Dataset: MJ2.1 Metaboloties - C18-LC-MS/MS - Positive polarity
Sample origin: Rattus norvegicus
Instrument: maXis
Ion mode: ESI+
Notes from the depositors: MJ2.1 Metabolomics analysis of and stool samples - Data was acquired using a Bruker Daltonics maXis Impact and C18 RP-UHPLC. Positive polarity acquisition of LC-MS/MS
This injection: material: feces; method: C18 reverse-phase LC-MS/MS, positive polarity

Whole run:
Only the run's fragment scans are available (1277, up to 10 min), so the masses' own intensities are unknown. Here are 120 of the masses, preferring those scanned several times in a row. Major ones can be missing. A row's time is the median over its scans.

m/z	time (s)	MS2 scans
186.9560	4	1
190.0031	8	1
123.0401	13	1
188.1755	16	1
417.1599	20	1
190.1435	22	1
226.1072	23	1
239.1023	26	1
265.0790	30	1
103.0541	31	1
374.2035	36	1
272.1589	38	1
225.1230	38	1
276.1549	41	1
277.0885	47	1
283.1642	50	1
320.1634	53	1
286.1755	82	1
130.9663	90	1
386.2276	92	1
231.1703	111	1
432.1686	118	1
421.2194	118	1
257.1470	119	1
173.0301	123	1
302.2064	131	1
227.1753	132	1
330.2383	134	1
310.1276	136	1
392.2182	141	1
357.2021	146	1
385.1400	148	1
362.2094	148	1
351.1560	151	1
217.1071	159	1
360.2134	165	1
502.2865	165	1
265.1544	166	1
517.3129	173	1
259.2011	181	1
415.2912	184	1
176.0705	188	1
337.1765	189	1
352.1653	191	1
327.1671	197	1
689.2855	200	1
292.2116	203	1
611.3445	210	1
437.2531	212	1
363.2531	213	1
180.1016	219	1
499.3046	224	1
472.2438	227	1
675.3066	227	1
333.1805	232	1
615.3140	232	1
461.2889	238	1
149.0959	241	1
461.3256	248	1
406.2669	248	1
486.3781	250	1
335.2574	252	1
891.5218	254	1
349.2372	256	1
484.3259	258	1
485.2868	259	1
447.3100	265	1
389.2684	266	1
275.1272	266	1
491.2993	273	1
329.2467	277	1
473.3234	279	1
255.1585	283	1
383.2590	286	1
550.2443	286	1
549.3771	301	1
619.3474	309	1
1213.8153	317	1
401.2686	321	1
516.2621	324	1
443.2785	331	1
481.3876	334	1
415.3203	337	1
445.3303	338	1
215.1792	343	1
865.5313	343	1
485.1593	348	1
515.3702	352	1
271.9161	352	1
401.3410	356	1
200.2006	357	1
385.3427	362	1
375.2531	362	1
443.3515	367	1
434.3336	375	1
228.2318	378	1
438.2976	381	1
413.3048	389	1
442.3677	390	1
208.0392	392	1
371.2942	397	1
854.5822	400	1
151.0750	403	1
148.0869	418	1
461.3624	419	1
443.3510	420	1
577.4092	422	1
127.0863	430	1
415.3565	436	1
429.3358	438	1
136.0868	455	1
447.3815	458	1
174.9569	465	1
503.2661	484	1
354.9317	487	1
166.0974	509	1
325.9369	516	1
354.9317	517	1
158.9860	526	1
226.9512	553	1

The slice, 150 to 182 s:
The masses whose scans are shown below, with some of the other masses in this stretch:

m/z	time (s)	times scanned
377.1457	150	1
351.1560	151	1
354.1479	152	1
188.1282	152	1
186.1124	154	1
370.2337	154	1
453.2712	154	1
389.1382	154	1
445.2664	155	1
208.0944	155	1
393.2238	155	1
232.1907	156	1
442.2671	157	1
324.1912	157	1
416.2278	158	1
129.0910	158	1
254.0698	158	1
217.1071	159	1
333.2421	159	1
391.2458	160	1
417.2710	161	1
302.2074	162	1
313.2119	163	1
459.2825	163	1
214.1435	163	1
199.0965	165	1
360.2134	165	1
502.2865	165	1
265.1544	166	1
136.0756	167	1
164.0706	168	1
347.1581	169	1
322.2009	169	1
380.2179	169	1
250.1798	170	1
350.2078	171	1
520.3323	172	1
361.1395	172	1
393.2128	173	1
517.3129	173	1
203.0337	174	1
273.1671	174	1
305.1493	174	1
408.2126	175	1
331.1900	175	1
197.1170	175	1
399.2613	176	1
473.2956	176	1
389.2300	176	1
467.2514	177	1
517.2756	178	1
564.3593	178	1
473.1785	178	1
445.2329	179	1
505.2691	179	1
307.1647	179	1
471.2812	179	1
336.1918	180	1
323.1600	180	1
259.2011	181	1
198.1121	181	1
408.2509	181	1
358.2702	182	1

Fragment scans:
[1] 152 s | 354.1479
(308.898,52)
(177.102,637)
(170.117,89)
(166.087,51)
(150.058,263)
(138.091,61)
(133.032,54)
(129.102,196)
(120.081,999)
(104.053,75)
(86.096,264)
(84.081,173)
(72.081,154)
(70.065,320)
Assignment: Likely formula C16H23N3O4S ([M+H]+, ion C16H24N3O4S+). Likely class: Carboxylic acids and derivatives.
Fragment ions:
m/z 70.065 C4H8N+
m/z 72.081 C4H10N+
m/z 84.081 C5H10N+
m/z 86.096 C5H12N+
m/z 104.053 C4H10NS+
m/z 120.081 C8H10N+
m/z 129.102 C6H13N2O+
m/z 133.032 C5H9O2S+
m/z 138.091 C8H12NO+
m/z 150.058 C5H12NO2S+
m/z 166.087 C9H12NO2+
m/z 170.117 C9H16NO2+
m/z 177.102 C10H13N2O+

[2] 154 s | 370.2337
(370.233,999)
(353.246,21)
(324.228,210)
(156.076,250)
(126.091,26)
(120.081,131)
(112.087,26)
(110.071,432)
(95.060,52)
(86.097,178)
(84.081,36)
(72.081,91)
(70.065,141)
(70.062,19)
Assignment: Tentative composition C18H32N3O5+.
Fragment ions:
m/z 70.065 C4H8N+
m/z 72.081 C4H10N+
m/z 84.081 C5H10N+
m/z 86.097 C5H12N+
m/z 95.060 C5H7N2+
m/z 110.071 C5H8N3+
m/z 112.087 C5H10N3+
m/z 120.081 C8H10N+
m/z 126.091 C7H12NO+
m/z 156.076 C6H10N3O2+
m/z 324.228 C17H30N3O3+ (loss of CH2O2)
m/z 370.233 C18H32N3O5+ precursor

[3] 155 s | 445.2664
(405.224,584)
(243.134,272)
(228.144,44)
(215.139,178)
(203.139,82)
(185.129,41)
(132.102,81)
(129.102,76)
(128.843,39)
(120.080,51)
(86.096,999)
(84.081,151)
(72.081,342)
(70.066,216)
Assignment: Likely formula C20H36N4O7 ([M+H]+, ion C20H37N4O7+).
Fragment ions:
m/z 70.066 C4H8N+
m/z 72.081 C4H10N+
m/z 84.081 C5H10N+
m/z 86.096 C5H12N+
m/z 120.080 C8H10N+
m/z 129.102 C6H13N2O+
m/z 132.102 C6H14NO2+
m/z 185.129 C9H17N2O2+
m/z 203.139 C9H19N2O3+
m/z 215.139 C10H19N2O3+
m/z 243.134 C11H19N2O4+

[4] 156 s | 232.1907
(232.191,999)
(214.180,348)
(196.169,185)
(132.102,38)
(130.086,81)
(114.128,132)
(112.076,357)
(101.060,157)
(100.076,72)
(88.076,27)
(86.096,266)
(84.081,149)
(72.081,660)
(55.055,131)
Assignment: Likely formula C12H25NO3 ([M+H]+, ion C12H26NO3+).
Fragment ions:
m/z 55.055 C4H7+
m/z 72.081 C4H10N+
m/z 84.081 C5H10N+
m/z 86.096 C5H12N+
m/z 88.076 C4H10NO+
m/z 100.076 C5H10NO+
m/z 101.060 C5H9O2+
m/z 112.076 C6H10NO+
m/z 114.128 C7H16N+
m/z 130.086 C6H12NO2+
m/z 132.102 C6H14NO2+
m/z 196.169 C12H22NO+ (loss of 2 H2O)
m/z 214.180 C12H24NO2+ (loss of H2O)
m/z 232.191 C12H26NO3+ precursor

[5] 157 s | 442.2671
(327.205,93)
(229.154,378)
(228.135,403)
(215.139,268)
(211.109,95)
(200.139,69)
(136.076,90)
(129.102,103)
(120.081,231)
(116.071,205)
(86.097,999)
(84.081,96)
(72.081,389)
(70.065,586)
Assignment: Likely formula C20H35N5O6 ([M+H]+, ion C20H36N5O6+).
Structure candidates for C20H35N5O6 [M+H]+, most likely first:
CCC(C)C(NC(=O)C(N)CC(N)=O)C(=O)NC(C(=O)N1CCCC1C(=O)O)C(C)C (in silico) (0.10)
CC(C)CC(NC(=O)C(N)CC(N)=O)C(=O)NC(C(=O)N1CCCC1C(=O)O)C(C)C (in silico) (0.03)
other (0.87)
Fragment ions:
m/z 70.065 C4H8N+
m/z 72.081 C4H10N+
m/z 84.081 C5H10N+
m/z 86.097 C5H12N+
m/z 116.071 C5H10NO2+
m/z 120.081 C8H10N+
m/z 129.102 C6H13N2O+
m/z 136.076 C8H10NO+
m/z 200.139 C9H18N3O2+
m/z 211.109 C10H15N2O3+
m/z 215.139 C10H19N2O3+
m/z 228.135 C10H18N3O3+
m/z 229.154 C11H21N2O3+

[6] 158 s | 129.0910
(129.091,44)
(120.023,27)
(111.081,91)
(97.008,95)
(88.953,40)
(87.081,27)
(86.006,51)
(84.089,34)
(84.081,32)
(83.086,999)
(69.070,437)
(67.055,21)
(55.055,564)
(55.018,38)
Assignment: Likely formula C7H12O2 ([M+H]+, ion C7H13O2+). Likely class: Lactones.
Structure candidates for C7H12O2 [M+H]+, most likely first:
CCC1CCCC(=O)O1 (0.04)
4-butan-2-yloxetan-2-one, CCC(C)C1CC(=O)O1 (0.04)
CC1CCC(=O)OC1C (0.04)
other (0.88)
Fragment ions:
m/z 55.055 C4H7+ (loss of C3H6O2)
m/z 69.070 C5H9+ (loss of C2H4O2)
m/z 83.086 C6H11+ (loss of CH2O2)
m/z 111.081 C7H11O+ (loss of H2O)
m/z 129.091 C7H13O2+ precursor

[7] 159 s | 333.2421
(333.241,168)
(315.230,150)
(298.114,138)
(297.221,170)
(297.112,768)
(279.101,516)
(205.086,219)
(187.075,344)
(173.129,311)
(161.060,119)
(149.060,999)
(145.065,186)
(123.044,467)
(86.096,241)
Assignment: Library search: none. No formula scored well. Losses from the precursor: 2 H2O to 297.221. Fragments with one fitting formula: 123.044 C7H7O2+, 86.096 C5H12N+.

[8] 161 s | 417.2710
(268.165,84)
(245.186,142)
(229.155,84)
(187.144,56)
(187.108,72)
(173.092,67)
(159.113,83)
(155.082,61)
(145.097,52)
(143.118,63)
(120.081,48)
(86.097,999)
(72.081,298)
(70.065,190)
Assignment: Likely formula C19H36N4O6 ([M+H]+, ion C19H37N4O6+). Likely class: Polypeptides.
Structure candidates for C19H36N4O6 [M+H]+, most likely first:
CCC(C)C(NC(=O)C(CC(C)C)NC(=O)C(NC(=O)C(C)N)C(C)O)C(=O)O (in silico) (0.07)
CCC(C)C(NC(=O)C(NC(=O)C(C)N)C(C)O)C(=O)NC(CC(C)C)C(=O)O (in silico) (0.04)
CCC(C)C(NC(=O)C(NC(=O)C(NC(=O)C(C)N)C(C)O)C(C)CC)C(=O)O (in silico) (0.03)
other (0.86)
Fragment ions:
m/z 70.065 C4H8N+
m/z 72.081 C4H10N+
m/z 86.097 C5H12N+
m/z 120.081 C8H10N+
m/z 143.118 C7H15N2O+
m/z 145.097 C6H13N2O2+
m/z 155.082 C7H11N2O2+
m/z 159.113 C7H15N2O2+
m/z 173.092 C7H13N2O3+
m/z 187.108 C8H15N2O3+
m/z 187.144 C9H19N2O2+
m/z 229.155 C11H21N2O3+
m/z 245.186 C12H25N2O3+
m/z 268.165 C13H22N3O3+

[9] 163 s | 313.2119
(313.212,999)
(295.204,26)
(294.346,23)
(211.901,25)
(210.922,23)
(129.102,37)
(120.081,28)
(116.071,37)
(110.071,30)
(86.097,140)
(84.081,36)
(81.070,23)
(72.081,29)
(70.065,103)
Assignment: Composition C16H29N2O4+; not identified further.
Fragment ions:
m/z 70.065 C4H8N+
m/z 72.081 C4H10N+
m/z 81.070 C6H9+
m/z 84.081 C5H10N+
m/z 86.097 C5H12N+
m/z 116.071 C5H10NO2+
m/z 120.081 C8H10N+
m/z 129.102 C6H13N2O+
m/z 313.212 C16H29N2O4+ precursor

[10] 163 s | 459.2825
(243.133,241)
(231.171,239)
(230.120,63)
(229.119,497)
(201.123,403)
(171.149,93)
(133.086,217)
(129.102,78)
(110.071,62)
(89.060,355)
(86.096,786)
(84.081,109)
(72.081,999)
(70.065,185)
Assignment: Composition C21H39N4O7+; not identified further.
Fragment ions:
m/z 70.065 C4H8N+
m/z 72.081 C4H10N+
m/z 84.081 C5H10N+
m/z 86.096 C5H12N+
m/z 89.060 C4H9O2+
m/z 110.071 C5H8N3+
m/z 129.102 C6H13N2O+
m/z 133.086 C6H13O3+
m/z 171.149 C9H19N2O+
m/z 201.123 C9H17N2O3+
m/z 229.119 C10H17N2O4+
m/z 243.133 C11H19N2O4+

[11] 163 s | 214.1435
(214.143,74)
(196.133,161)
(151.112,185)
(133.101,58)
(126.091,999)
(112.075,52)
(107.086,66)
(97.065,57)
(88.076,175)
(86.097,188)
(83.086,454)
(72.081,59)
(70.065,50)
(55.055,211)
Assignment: Composition C11H20NO3+; not identified further.
Fragment ions:
m/z 55.055 C4H7+
m/z 70.065 C4H8N+
m/z 72.081 C4H10N+
m/z 83.086 C6H11+
m/z 86.097 C5H12N+
m/z 88.076 C4H10NO+
m/z 97.065 C6H9O+
m/z 107.086 C8H11+
m/z 112.075 C6H10NO+
m/z 126.091 C7H12NO+ (loss of C4H8O2)
m/z 133.101 C10H13+
m/z 151.112 C10H15O+ (loss of CH5NO2)
m/z 196.133 C11H18NO2+ (loss of H2O)
m/z 214.143 C11H20NO3+ precursor

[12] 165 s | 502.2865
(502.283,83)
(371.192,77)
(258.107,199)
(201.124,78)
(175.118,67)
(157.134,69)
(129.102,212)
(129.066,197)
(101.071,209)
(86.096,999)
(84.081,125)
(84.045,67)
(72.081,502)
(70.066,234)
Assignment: Tentative composition C22H40N5O8+.
Fragment ions:
m/z 70.066 C4H8N+
m/z 72.081 C4H10N+
m/z 84.045 C4H6NO+
m/z 84.081 C5H10N+
m/z 86.096 C5H12N+
m/z 101.071 C4H9N2O+
m/z 129.066 C5H9N2O2+
m/z 129.102 C6H13N2O+
m/z 157.134 C8H17N2O+
m/z 175.118 C6H15N4O2+
m/z 201.124 C9H17N2O3+
m/z 258.107 C10H16N3O5+
m/z 371.192 C16H27N4O6+
m/z 502.283 C22H40N5O8+ precursor

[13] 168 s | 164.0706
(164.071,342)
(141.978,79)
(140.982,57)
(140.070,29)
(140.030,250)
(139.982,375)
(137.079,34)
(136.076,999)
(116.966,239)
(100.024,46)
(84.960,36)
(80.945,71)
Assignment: Composition C9H10NO2+; not identified further. Another ion of the same compound would help confirm this.
Fragment ions:
m/z 136.076 C8H10NO+ (loss of CO)
m/z 164.071 C9H10NO2+ precursor

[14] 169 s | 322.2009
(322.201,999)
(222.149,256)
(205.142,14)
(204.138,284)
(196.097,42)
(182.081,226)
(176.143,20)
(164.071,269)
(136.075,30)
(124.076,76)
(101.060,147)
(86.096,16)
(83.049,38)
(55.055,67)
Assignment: Composition C18H28NO4+; not identified further.
Fragment ions:
m/z 55.055 C4H7+
m/z 83.049 C5H7O+
m/z 86.096 C5H12N+
m/z 101.060 C5H9O2+
m/z 124.076 C7H10NO+
m/z 136.075 C8H10NO+
m/z 164.071 C9H10NO2+
m/z 176.143 C12H18N+
m/z 182.081 C9H12NO3+
m/z 196.097 C10H14NO3+
m/z 204.138 C13H18NO+
m/z 222.149 C13H20NO2+
m/z 322.201 C18H28NO4+ precursor

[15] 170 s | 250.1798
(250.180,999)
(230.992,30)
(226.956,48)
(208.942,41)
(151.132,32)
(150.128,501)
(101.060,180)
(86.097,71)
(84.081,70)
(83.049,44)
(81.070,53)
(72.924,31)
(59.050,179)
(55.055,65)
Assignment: Composition C15H24NO2+; not identified further.
Fragment ions:
m/z 55.055 C4H7+
m/z 59.050 C3H7O+
m/z 81.070 C6H9+
m/z 83.049 C5H7O+
m/z 84.081 C5H10N+
m/z 86.097 C5H12N+
m/z 101.060 C5H9O2+
m/z 150.128 C10H16N+
m/z 250.180 C15H24NO2+ precursor

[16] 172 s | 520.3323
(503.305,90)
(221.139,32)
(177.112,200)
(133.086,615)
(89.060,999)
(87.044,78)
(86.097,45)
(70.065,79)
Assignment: Composition C22H50NO12+; not identified further. Likely class: Organooxygen compounds.
Fragment ions:
m/z 87.044 C4H7O2+
m/z 89.060 C4H9O2+
m/z 133.086 C6H13O3+
m/z 177.112 C8H17O4+
m/z 503.305 C22H47O12+ (loss of NH3)

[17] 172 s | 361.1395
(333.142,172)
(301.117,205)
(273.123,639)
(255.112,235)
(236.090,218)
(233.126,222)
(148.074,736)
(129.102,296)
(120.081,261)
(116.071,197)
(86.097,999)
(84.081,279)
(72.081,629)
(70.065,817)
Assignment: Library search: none. No formula scored well. Fragments with one fitting formula: 129.102 C6H13N2O+, 120.081 C8H10N+, 116.071 C5H10NO2+, 86.097 C5H12N+, 84.081 C5H10N+, 72.081 C4H10N+, 70.065 C4H8N+.

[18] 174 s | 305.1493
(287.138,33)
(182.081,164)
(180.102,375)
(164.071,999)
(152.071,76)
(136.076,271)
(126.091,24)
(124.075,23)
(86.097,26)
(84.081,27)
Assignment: Composition C16H21N2O4+; not identified further. Likely class: Pyridines and derivatives.
Fragment ions:
m/z 136.076 C8H10NO+
m/z 152.071 C8H10NO2+
m/z 164.071 C9H10NO2+
m/z 180.102 C10H14NO2+
m/z 182.081 C9H12NO3+

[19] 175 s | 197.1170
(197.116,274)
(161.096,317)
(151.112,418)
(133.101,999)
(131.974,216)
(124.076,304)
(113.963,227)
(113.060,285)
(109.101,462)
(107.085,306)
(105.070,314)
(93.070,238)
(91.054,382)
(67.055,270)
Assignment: Composition C11H17O3+; not identified further.
Fragment ions:
m/z 67.055 C5H7+
m/z 91.054 C7H7+
m/z 93.070 C7H9+
m/z 105.070 C8H9+ (loss of C3H8O3)
m/z 107.085 C8H11+ (loss of C3H6O3)
m/z 109.101 C8H13+ (loss of C3H4O3)
m/z 113.060 C6H9O2+ (loss of C5H8O)
m/z 133.101 C10H13+ (loss of CH2O2 + H2O)
m/z 151.112 C10H15O+ (loss of CH2O2)
m/z 161.096 C11H13O+ (loss of 2 H2O)
m/z 197.116 C11H17O3+ precursor

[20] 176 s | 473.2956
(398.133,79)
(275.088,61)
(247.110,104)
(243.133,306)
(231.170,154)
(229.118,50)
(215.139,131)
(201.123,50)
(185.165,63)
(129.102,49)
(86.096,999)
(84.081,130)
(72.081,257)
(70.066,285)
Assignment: Likely formula C22H40N4O7 ([M+H]+, ion C22H41N4O7+).
Fragment ions:
m/z 70.066 C4H8N+
m/z 72.081 C4H10N+
m/z 84.081 C5H10N+
m/z 86.096 C5H12N+
m/z 129.102 C6H13N2O+
m/z 185.165 C10H21N2O+
m/z 201.123 C9H17N2O3+
m/z 215.139 C10H19N2O3+
m/z 229.118 C10H17N2O4+
m/z 231.170 C11H23N2O3+
m/z 247.110 C16H13N3+•
m/z 275.088 C10H15N2O7+

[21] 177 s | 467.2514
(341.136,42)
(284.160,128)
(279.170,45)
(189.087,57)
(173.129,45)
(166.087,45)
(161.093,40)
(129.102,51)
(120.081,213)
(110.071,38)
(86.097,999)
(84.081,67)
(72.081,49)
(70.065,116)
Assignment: Tentative composition C22H35N4O7+.
Fragment ions:
m/z 70.065 C4H8N+
m/z 72.081 C4H10N+
m/z 84.081 C5H10N+
m/z 86.097 C5H12N+
m/z 120.081 C8H10N+
m/z 129.102 C6H13N2O+
m/z 166.087 C9H12NO2+
m/z 173.129 C8H17N2O2+
m/z 189.087 C7H13N2O4+
m/z 279.170 C15H23N2O3+
m/z 284.160 C13H22N3O4+

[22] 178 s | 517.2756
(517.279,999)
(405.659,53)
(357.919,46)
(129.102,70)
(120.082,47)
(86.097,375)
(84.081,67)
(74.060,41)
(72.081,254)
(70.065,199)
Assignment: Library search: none. No formula scored well. Fragments with one fitting formula: 129.102 C6H13N2O+, 86.097 C5H12N+, 84.081 C5H10N+, 74.060 C3H8NO+, 72.081 C4H10N+, 70.065 C4H8N+.

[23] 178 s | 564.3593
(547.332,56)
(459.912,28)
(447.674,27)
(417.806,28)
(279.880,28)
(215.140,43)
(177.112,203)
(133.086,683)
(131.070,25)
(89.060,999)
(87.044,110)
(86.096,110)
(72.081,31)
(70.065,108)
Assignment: Composition C24H54NO13+; not identified further.
Fragment ions:
m/z 87.044 C4H7O2+
m/z 89.060 C4H9O2+
m/z 133.086 C6H13O3+
m/z 177.112 C8H17O4+
m/z 547.332 C24H51O13+ (loss of NH3)

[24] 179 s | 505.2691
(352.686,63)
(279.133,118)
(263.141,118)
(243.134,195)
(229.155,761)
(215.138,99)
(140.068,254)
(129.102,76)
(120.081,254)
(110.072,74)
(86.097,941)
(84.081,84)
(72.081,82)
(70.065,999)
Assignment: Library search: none. No formula scored well. Fragments with one fitting formula: 120.081 C8H10N+, 86.097 C5H12N+, 84.081 C5H10N+, 72.081 C4H10N+, 70.065 C4H8N+.

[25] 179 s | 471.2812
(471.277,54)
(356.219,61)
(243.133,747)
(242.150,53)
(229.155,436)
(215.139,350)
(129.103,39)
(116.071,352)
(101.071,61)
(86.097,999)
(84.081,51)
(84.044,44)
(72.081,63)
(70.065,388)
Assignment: Likely formula C22H38N4O7 ([M+H]+, ion C22H39N4O7+).
Fragment ions:
m/z 70.065 C4H8N+
m/z 72.081 C4H10N+
m/z 84.044 C4H6NO+
m/z 84.081 C5H10N+
m/z 86.097 C5H12N+
m/z 101.071 C4H9N2O+
m/z 116.071 C5H10NO2+
m/z 215.139 C10H19N2O3+
m/z 229.155 C11H21N2O3+
m/z 242.150 C11H20N3O3+
m/z 243.133 C11H19N2O4+
m/z 356.219 C17H30N3O5+
m/z 471.277 C22H39N4O7+ precursor

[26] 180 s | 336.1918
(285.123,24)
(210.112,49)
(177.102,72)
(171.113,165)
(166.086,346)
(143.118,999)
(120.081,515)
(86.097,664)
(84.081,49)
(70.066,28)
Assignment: Likely formula C17H25N3O4 ([M+H]+, ion C17H26N3O4+).
Structure candidates for C17H25N3O4 [M+H]+, most likely first:
Gly-Leu-Phe, CC(C)CC(NC(=O)CN)C(=O)NC(Cc1ccccc1)C(=O)O (0.20)
Leu-Gly-Phe, CC(C)CC(N)C(=O)NCC(=O)NC(Cc1ccccc1)C(=O)O (0.05)
Val-Ala-Phe, CC(NC(=O)C(N)C(C)C)C(=O)NC(Cc1ccccc1)C(=O)O (0.04)
other (0.71)
Fragment ions:
m/z 84.081 C5H10N+
m/z 86.097 C5H12N+
m/z 120.081 C8H10N+
m/z 143.118 C7H15N2O+
m/z 166.086 C9H12NO2+
m/z 171.113 C8H15N2O2+
m/z 177.102 C10H13N2O+
m/z 210.112 C11H16NO3+

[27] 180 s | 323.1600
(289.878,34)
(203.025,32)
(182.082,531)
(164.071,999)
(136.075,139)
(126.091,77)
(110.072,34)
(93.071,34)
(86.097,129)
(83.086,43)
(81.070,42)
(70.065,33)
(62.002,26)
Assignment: Tentative composition C16H23N2O5+.
Fragment ions:
m/z 81.070 C6H9+
m/z 83.086 C6H11+
m/z 86.097 C5H12N+
m/z 126.091 C7H12NO+
m/z 136.075 C8H10NO+
m/z 164.071 C9H10NO2+
m/z 182.082 C9H12NO3+

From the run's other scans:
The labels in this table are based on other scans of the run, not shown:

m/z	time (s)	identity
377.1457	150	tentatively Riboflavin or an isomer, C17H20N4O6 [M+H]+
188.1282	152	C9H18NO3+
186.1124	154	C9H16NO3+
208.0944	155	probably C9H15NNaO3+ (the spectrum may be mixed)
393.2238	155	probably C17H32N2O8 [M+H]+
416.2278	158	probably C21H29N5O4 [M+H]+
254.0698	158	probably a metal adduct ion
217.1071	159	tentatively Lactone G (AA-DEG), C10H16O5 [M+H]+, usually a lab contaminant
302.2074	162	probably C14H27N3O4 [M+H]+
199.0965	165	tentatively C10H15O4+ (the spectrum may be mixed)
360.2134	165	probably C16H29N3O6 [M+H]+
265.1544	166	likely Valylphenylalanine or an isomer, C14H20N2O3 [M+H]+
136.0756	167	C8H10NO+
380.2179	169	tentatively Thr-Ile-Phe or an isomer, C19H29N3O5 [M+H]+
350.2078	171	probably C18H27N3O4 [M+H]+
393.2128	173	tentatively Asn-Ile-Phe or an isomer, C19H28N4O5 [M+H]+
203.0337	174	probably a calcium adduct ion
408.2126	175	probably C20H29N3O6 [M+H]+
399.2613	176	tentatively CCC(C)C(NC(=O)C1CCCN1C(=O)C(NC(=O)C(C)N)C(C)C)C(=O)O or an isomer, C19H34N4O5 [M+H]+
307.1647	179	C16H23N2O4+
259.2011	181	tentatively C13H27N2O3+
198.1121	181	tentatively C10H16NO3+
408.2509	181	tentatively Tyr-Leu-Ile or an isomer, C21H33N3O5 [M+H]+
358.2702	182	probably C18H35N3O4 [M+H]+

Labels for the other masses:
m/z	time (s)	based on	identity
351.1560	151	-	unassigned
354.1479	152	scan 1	probably C16H23N3O4S [M+H]+
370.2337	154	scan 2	tentatively C18H32N3O5+
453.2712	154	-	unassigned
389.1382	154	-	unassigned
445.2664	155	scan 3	probably C20H36N4O7 [M+H]+
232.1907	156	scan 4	probably C12H25NO3 [M+H]+
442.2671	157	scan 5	probably C20H35N5O6 [M+H]+
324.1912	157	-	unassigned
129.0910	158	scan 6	probably C7H12O2 [M+H]+
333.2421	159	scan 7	unassigned
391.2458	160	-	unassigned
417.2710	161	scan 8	probably C19H36N4O6 [M+H]+
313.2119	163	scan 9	C16H29N2O4+
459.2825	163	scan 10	C21H39N4O7+
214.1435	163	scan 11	C11H20NO3+
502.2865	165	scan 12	tentatively C22H40N5O8+
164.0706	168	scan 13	probably C9H10NO2+
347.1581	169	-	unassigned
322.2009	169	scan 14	C18H28NO4+
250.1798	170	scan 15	C15H24NO2+
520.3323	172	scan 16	C22H50NO12+
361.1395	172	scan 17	unassigned
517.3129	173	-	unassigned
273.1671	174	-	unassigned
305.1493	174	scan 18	C16H21N2O4+
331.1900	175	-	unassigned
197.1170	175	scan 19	C11H17O3+
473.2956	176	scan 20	probably C22H40N4O7 [M+H]+
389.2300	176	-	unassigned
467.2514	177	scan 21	tentatively C22H35N4O7+
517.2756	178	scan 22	unassigned
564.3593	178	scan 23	C24H54NO13+
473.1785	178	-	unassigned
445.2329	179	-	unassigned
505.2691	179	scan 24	unassigned
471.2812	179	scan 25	probably C22H38N4O7 [M+H]+
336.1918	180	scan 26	probably C17H25N3O4 [M+H]+
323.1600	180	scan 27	tentatively C16H23N2O5+